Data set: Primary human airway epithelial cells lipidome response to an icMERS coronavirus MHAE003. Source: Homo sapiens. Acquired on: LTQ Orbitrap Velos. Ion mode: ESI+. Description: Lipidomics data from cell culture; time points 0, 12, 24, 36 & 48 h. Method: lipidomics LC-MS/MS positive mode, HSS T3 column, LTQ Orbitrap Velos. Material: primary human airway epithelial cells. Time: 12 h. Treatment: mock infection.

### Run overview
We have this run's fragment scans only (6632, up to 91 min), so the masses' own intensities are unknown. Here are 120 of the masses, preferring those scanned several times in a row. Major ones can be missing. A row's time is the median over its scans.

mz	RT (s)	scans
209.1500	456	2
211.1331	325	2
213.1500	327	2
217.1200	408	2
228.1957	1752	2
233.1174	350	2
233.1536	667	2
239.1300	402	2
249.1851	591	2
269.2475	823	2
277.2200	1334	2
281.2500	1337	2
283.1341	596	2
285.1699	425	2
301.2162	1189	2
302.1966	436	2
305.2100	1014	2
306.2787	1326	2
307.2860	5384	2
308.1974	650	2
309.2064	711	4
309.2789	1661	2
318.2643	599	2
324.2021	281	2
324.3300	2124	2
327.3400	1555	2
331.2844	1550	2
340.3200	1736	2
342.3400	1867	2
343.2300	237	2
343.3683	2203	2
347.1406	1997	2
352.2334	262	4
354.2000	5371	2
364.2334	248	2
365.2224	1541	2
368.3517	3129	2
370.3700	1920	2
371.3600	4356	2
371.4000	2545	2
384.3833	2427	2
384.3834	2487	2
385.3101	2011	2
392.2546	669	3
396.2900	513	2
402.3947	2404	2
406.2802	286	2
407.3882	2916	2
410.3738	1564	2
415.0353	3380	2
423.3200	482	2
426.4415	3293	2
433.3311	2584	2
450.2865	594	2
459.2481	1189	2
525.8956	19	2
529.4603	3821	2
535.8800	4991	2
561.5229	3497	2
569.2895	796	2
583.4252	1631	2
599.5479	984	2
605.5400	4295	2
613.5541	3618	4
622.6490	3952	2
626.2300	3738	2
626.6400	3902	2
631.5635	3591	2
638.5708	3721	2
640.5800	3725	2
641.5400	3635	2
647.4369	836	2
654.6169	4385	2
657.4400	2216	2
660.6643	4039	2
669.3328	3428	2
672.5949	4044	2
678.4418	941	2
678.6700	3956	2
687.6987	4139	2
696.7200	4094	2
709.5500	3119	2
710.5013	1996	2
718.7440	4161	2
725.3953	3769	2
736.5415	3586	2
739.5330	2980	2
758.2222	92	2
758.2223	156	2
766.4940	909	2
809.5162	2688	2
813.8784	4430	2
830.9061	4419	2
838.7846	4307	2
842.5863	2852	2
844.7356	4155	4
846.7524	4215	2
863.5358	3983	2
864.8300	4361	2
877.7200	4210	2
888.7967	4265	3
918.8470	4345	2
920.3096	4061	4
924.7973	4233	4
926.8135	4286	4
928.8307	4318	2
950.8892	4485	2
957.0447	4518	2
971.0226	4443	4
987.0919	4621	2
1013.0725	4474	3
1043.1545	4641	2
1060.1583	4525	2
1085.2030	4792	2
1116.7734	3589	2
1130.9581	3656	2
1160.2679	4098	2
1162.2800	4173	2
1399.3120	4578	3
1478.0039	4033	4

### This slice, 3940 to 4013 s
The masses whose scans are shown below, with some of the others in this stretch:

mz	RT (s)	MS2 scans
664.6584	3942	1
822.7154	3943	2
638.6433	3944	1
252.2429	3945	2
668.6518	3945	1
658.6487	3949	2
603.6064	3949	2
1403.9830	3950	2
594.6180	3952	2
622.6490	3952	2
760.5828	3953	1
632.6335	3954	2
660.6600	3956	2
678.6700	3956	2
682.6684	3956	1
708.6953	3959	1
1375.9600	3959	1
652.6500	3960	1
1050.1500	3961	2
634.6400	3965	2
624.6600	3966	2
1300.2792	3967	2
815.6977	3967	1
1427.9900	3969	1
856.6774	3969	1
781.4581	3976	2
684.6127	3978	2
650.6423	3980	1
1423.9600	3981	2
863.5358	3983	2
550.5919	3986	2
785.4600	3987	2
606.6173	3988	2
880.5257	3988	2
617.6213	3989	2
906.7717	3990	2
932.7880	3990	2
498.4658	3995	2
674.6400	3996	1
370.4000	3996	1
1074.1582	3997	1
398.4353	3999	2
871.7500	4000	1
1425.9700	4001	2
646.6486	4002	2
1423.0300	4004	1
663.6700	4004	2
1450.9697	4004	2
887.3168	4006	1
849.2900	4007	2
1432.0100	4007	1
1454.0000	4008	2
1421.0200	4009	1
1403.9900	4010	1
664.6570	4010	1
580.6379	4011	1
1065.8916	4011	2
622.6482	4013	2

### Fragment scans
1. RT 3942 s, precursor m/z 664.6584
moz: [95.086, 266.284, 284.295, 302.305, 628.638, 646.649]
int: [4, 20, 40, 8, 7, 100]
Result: Tentatively the lipid Cer 43:1;O2 (C43H85NO3, [M+H]+). Confidence 0.60.
Peaks:
  95.086 C7H11+
  266.284 C18H36N+
  284.295 C18H38NO+
  302.305 C18H40NO2+
  628.638 C43H82NO+
  646.649 C43H84NO2+

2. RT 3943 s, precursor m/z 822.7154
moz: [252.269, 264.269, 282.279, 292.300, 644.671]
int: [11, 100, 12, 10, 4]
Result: Tentatively the lipid HexCer 44:1;O2 (C50H97NO8, [M+H-H2O]+). Confidence 0.51.
Peaks:
  252.269 C17H34N+
  264.269 C18H34N+
  282.279 C18H36NO+
  292.300 C20H38N+
  644.671 C44H86NO+

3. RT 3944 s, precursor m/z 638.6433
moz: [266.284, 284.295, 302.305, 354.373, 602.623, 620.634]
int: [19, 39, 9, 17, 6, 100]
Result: Probably Cer 41:0;O2, C41H83NO3, as [M+H]+. Confidence 0.82.
Peaks:
  266.284 C18H36N+
  284.295 C18H38NO+
  302.305 C18H40NO2+
  354.373 C23H48NO+
  602.623 C41H80NO+
  620.634 C41H82NO2+

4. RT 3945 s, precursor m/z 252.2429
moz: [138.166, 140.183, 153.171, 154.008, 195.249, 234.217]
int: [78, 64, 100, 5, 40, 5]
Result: The ion is C15H30N3+. A better scan would help confirm this. Some main peaks are unassigned, so the spectrum may be mixed.

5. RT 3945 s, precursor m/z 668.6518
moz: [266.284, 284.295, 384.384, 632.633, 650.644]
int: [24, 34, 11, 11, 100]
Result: Ion C42H86NO4+, likely [M+H]+ of C42H85NO4; structure open. Confidence 1.00. Class: Sphingolipids.
Peaks:
  266.284 C18H36N+
  284.295 C18H38NO+
  384.384 C24H50NO2+
  632.633 C42H82NO2+
  650.644 C42H84NO3+

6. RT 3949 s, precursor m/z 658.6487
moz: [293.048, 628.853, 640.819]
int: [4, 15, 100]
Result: The ion is C44H84NO2+. A better scan would help confirm this. Some main peaks are unassigned, so the spectrum may be mixed.

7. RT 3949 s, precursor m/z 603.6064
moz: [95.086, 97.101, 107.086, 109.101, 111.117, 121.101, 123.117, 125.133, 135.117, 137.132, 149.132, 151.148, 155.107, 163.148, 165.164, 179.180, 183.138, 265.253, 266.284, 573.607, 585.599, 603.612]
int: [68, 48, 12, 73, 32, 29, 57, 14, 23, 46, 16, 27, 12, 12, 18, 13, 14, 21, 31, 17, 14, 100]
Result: The ion is best explained as C41H79O2+.
Peaks:
  95.086 C7H11+
  97.101 C7H13+
  107.086 C8H11+
  109.101 C8H13+
  111.117 C8H15+
  121.101 C9H13+
  123.117 C9H15+
  125.133 C9H17+
  135.117 C10H15+
  137.132 C10H17+
  149.132 C11H17+
  151.148 C11H19+
  155.107 C9H15O2+
  163.148 C12H19+
  165.164 C12H21+
  179.180 C13H23+
  183.138 C11H19O2+
  265.253 C18H33O+
  585.599 C41H77O+
  603.612 C41H79O2+ precursor

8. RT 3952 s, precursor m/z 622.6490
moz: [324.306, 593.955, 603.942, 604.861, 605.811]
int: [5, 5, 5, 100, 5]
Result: Ion formula probably C41H84NO2+. A better scan would help confirm this.

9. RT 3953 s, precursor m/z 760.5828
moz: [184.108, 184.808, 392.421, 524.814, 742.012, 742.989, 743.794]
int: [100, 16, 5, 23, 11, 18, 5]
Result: Ion formula probably C42H83NO8P+. Confidence 0.85. Class: Glycerophospholipids.

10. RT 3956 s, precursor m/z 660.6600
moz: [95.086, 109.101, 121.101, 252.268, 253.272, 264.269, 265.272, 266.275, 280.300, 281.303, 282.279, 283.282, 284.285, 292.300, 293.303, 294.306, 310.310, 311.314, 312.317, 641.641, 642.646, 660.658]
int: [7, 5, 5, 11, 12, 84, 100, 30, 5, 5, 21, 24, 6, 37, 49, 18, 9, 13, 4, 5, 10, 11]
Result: Low-mass fragments fit 109.101 C8H13+, 95.086 C7H11+. No formula scored well. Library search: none.

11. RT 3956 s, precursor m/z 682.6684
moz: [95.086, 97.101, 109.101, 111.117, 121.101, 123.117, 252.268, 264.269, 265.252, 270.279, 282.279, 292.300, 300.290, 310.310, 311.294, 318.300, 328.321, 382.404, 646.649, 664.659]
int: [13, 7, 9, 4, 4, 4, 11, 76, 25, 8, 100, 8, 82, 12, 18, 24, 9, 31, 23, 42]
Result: Ion C43H88NO4+, likely [M+H]+ of C43H87NO4; structure open. Confidence 0.97. Class: Sphingolipids.
Peaks:
  95.086 C7H11+
  97.101 C7H13+
  109.101 C8H13+
  111.117 C8H15+
  121.101 C9H13+
  123.117 C9H15+
  252.268 C17H34N+
  264.269 C18H34N+
  265.252 C18H33O+
  270.279 C17H36NO+
  282.279 C18H36NO+
  292.300 C20H38N+
  300.290 C18H38NO2+
  310.310 C20H40NO+
  311.294 C20H39O2+
  318.300 C18H40NO3+
  328.321 C20H42NO2+
  382.404 C25H52NO+
  646.649 C43H84NO2+
  664.659 C43H86NO3+

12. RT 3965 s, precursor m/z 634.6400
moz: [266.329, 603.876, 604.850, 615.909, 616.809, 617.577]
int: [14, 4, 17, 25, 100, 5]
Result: Ion formula probably C42H82NO2+. What was isolated is the M+2 isotope of that ion.

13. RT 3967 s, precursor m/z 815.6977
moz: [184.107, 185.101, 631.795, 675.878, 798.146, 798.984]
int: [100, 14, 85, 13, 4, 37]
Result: Ion formula probably C47H96N2O6P+. Some main peaks are unassigned, so the spectrum may be mixed.

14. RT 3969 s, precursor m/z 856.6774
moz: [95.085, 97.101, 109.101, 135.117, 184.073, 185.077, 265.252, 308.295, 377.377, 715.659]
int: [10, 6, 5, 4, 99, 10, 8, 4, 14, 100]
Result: The ion is C49H95NO8P+. Confidence 0.99. Class: Glycerophospholipids.
Peaks:
  95.085 C7H11+
  97.101 C7H13+
  109.101 C8H13+
  135.117 C10H15+
  184.073 C5H15NO4P+
  265.252 C18H33O+
  308.295 C20H38NO+
  377.377 C26H49O+
  715.659 C47H87O4+

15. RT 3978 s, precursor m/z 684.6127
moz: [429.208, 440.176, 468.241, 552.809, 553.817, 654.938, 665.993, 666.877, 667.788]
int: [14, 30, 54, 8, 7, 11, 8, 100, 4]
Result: Ion formula probably C41H82NO6+. Some main peaks are unassigned, so the spectrum may be mixed.

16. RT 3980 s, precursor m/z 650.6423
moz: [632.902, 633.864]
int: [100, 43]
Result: Ion formula probably C42H84NO3+.

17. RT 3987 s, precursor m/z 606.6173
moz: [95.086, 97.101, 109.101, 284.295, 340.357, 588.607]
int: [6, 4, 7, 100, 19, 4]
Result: Ion formula probably C40H80NO2+. Confidence 0.80.
Peaks:
  95.086 C7H11+
  97.101 C7H13+
  109.101 C8H13+
  284.295 C18H38NO+
  340.357 C22H46NO+
  588.607 C40H78NO+

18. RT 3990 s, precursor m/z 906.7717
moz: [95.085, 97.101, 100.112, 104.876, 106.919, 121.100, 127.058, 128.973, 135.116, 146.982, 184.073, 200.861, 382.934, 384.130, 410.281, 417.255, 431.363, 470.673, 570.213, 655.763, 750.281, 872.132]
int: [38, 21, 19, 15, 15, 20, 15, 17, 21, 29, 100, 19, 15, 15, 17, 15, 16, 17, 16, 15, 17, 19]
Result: Reads as siloxane background ion. A better scan would help confirm this. Confidence 0.93.

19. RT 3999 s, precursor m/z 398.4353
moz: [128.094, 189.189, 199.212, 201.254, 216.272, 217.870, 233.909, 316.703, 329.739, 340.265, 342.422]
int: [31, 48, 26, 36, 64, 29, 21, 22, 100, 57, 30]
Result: The ion is C26H56NO+. A better scan would help confirm this. Some main peaks are unassigned, so the spectrum may be mixed.

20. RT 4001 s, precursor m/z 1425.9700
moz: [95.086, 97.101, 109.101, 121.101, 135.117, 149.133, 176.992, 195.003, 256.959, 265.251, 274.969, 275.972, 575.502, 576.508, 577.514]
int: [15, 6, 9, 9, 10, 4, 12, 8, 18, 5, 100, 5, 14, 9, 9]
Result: Tentatively the lipid CL 68:3 (C77H144O17P2, [M+Na]+). Confidence 0.55.
Peaks:
  95.086 C7H11+
  97.101 C7H13+
  109.101 C8H13+
  121.101 C9H13+
  135.117 C10H15+
  149.133 C11H17+
  176.992 C3H7NaO5P+
  195.003 C3H9NaO6P+
  256.959 C3H8NaO8P2+

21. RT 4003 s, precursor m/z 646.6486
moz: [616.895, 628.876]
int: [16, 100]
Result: Reads as inorganic or metal-containing ion. Confidence 0.80.

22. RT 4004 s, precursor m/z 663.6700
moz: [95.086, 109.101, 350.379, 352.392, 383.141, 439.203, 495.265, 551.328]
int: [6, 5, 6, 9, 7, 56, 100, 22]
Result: Reads as inorganic or metal-containing ion. A better scan would help confirm this. Confidence 0.78.

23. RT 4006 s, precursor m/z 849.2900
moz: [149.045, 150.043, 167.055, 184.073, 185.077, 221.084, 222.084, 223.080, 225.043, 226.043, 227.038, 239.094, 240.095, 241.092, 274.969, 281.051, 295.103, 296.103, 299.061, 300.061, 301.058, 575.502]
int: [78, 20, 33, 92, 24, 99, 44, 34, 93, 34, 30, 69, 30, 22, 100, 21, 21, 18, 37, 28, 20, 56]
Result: No formula scored well. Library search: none.

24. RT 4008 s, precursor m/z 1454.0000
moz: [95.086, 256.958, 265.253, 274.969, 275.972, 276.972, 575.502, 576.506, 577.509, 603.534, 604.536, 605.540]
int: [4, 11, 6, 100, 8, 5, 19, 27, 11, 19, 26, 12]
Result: Ion formula probably C79H146NaO17P2+. What was isolated is the M+2 isotope of that ion.

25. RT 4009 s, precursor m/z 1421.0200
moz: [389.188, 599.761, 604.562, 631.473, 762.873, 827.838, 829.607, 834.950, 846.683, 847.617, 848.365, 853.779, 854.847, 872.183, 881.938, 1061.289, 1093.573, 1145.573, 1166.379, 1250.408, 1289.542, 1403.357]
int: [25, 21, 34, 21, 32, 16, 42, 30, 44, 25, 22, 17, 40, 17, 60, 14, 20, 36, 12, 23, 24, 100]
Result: Ion formula probably C77H148NO17P2+. Another ion of the same compound would help confirm this. Some main peaks are unassigned, so the spectrum may be mixed.

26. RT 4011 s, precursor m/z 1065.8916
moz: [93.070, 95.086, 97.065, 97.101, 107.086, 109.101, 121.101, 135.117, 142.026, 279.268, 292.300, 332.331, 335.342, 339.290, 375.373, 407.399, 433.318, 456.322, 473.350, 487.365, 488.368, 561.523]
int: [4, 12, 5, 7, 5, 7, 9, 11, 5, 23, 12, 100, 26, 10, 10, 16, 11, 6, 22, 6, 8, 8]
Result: Low-mass fragments fit 135.117 C10H15+, 121.101 C9H13+, 109.101 C8H13+, 97.101 C7H13+, 95.086 C7H11+. No formula scored well. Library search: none.

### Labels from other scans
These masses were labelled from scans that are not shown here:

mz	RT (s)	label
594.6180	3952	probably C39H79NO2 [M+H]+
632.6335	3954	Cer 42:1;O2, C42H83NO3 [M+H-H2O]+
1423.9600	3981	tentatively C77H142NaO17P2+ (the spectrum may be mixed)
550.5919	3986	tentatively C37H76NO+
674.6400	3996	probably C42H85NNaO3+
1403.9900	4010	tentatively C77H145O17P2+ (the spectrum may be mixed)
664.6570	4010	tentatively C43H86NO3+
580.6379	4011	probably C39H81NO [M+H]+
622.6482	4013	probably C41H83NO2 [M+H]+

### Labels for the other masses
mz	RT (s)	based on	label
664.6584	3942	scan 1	tentatively Cer 43:1;O2, C43H85NO3 [M+H]+
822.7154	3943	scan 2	tentatively HexCer 44:1;O2, C50H97NO8 [M+H-H2O]+
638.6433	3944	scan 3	likely Cer 41:0;O2, C41H83NO3 [M+H]+
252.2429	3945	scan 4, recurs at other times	probably C15H30N3+ (the spectrum may be mixed) (perhaps background, or a peak's tail)
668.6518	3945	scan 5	probably C42H85NO4 [M+H]+
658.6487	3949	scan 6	probably C44H84NO2+ (the spectrum may be mixed)
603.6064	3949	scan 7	C41H79O2+
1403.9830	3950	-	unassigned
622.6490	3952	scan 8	tentatively C41H84NO2+
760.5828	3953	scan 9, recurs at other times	tentatively C42H83NO8P+ (perhaps background, or a peak's tail)
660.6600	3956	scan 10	unassigned
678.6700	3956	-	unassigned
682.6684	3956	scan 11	probably C43H87NO4 [M+H]+
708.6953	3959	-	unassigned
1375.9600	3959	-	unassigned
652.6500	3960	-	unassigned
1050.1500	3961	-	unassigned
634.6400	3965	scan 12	perhaps an isotope peak of C42H82NO2+
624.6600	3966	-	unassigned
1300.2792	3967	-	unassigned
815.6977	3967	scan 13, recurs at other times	tentatively C47H96N2O6P+ (the spectrum may be mixed) (perhaps background, or a peak's tail)
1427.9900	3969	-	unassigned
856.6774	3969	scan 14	C49H95NO8P+
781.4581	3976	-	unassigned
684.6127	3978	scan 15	tentatively C41H82NO6+ (the spectrum may be mixed)
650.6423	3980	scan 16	tentatively C42H84NO3+
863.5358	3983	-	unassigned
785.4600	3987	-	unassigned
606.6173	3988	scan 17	tentatively C40H80NO2+
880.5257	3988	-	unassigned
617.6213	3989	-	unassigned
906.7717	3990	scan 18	probably a siloxane background ion
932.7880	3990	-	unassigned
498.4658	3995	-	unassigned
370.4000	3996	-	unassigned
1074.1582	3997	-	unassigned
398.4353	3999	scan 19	probably C26H56NO+ (the spectrum may be mixed)
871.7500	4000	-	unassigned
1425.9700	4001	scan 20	tentatively CL 68:3, C77H144O17P2 [M+Na]+
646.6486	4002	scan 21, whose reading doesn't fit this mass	unassigned
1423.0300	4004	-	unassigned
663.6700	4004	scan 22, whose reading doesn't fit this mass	unassigned
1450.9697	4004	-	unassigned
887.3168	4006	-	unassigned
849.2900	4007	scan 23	unassigned
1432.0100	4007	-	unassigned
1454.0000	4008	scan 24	perhaps an isotope peak of C79H146NaO17P2+
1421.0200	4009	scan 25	tentatively C77H148NO17P2+ (the spectrum may be mixed)
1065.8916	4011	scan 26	unassigned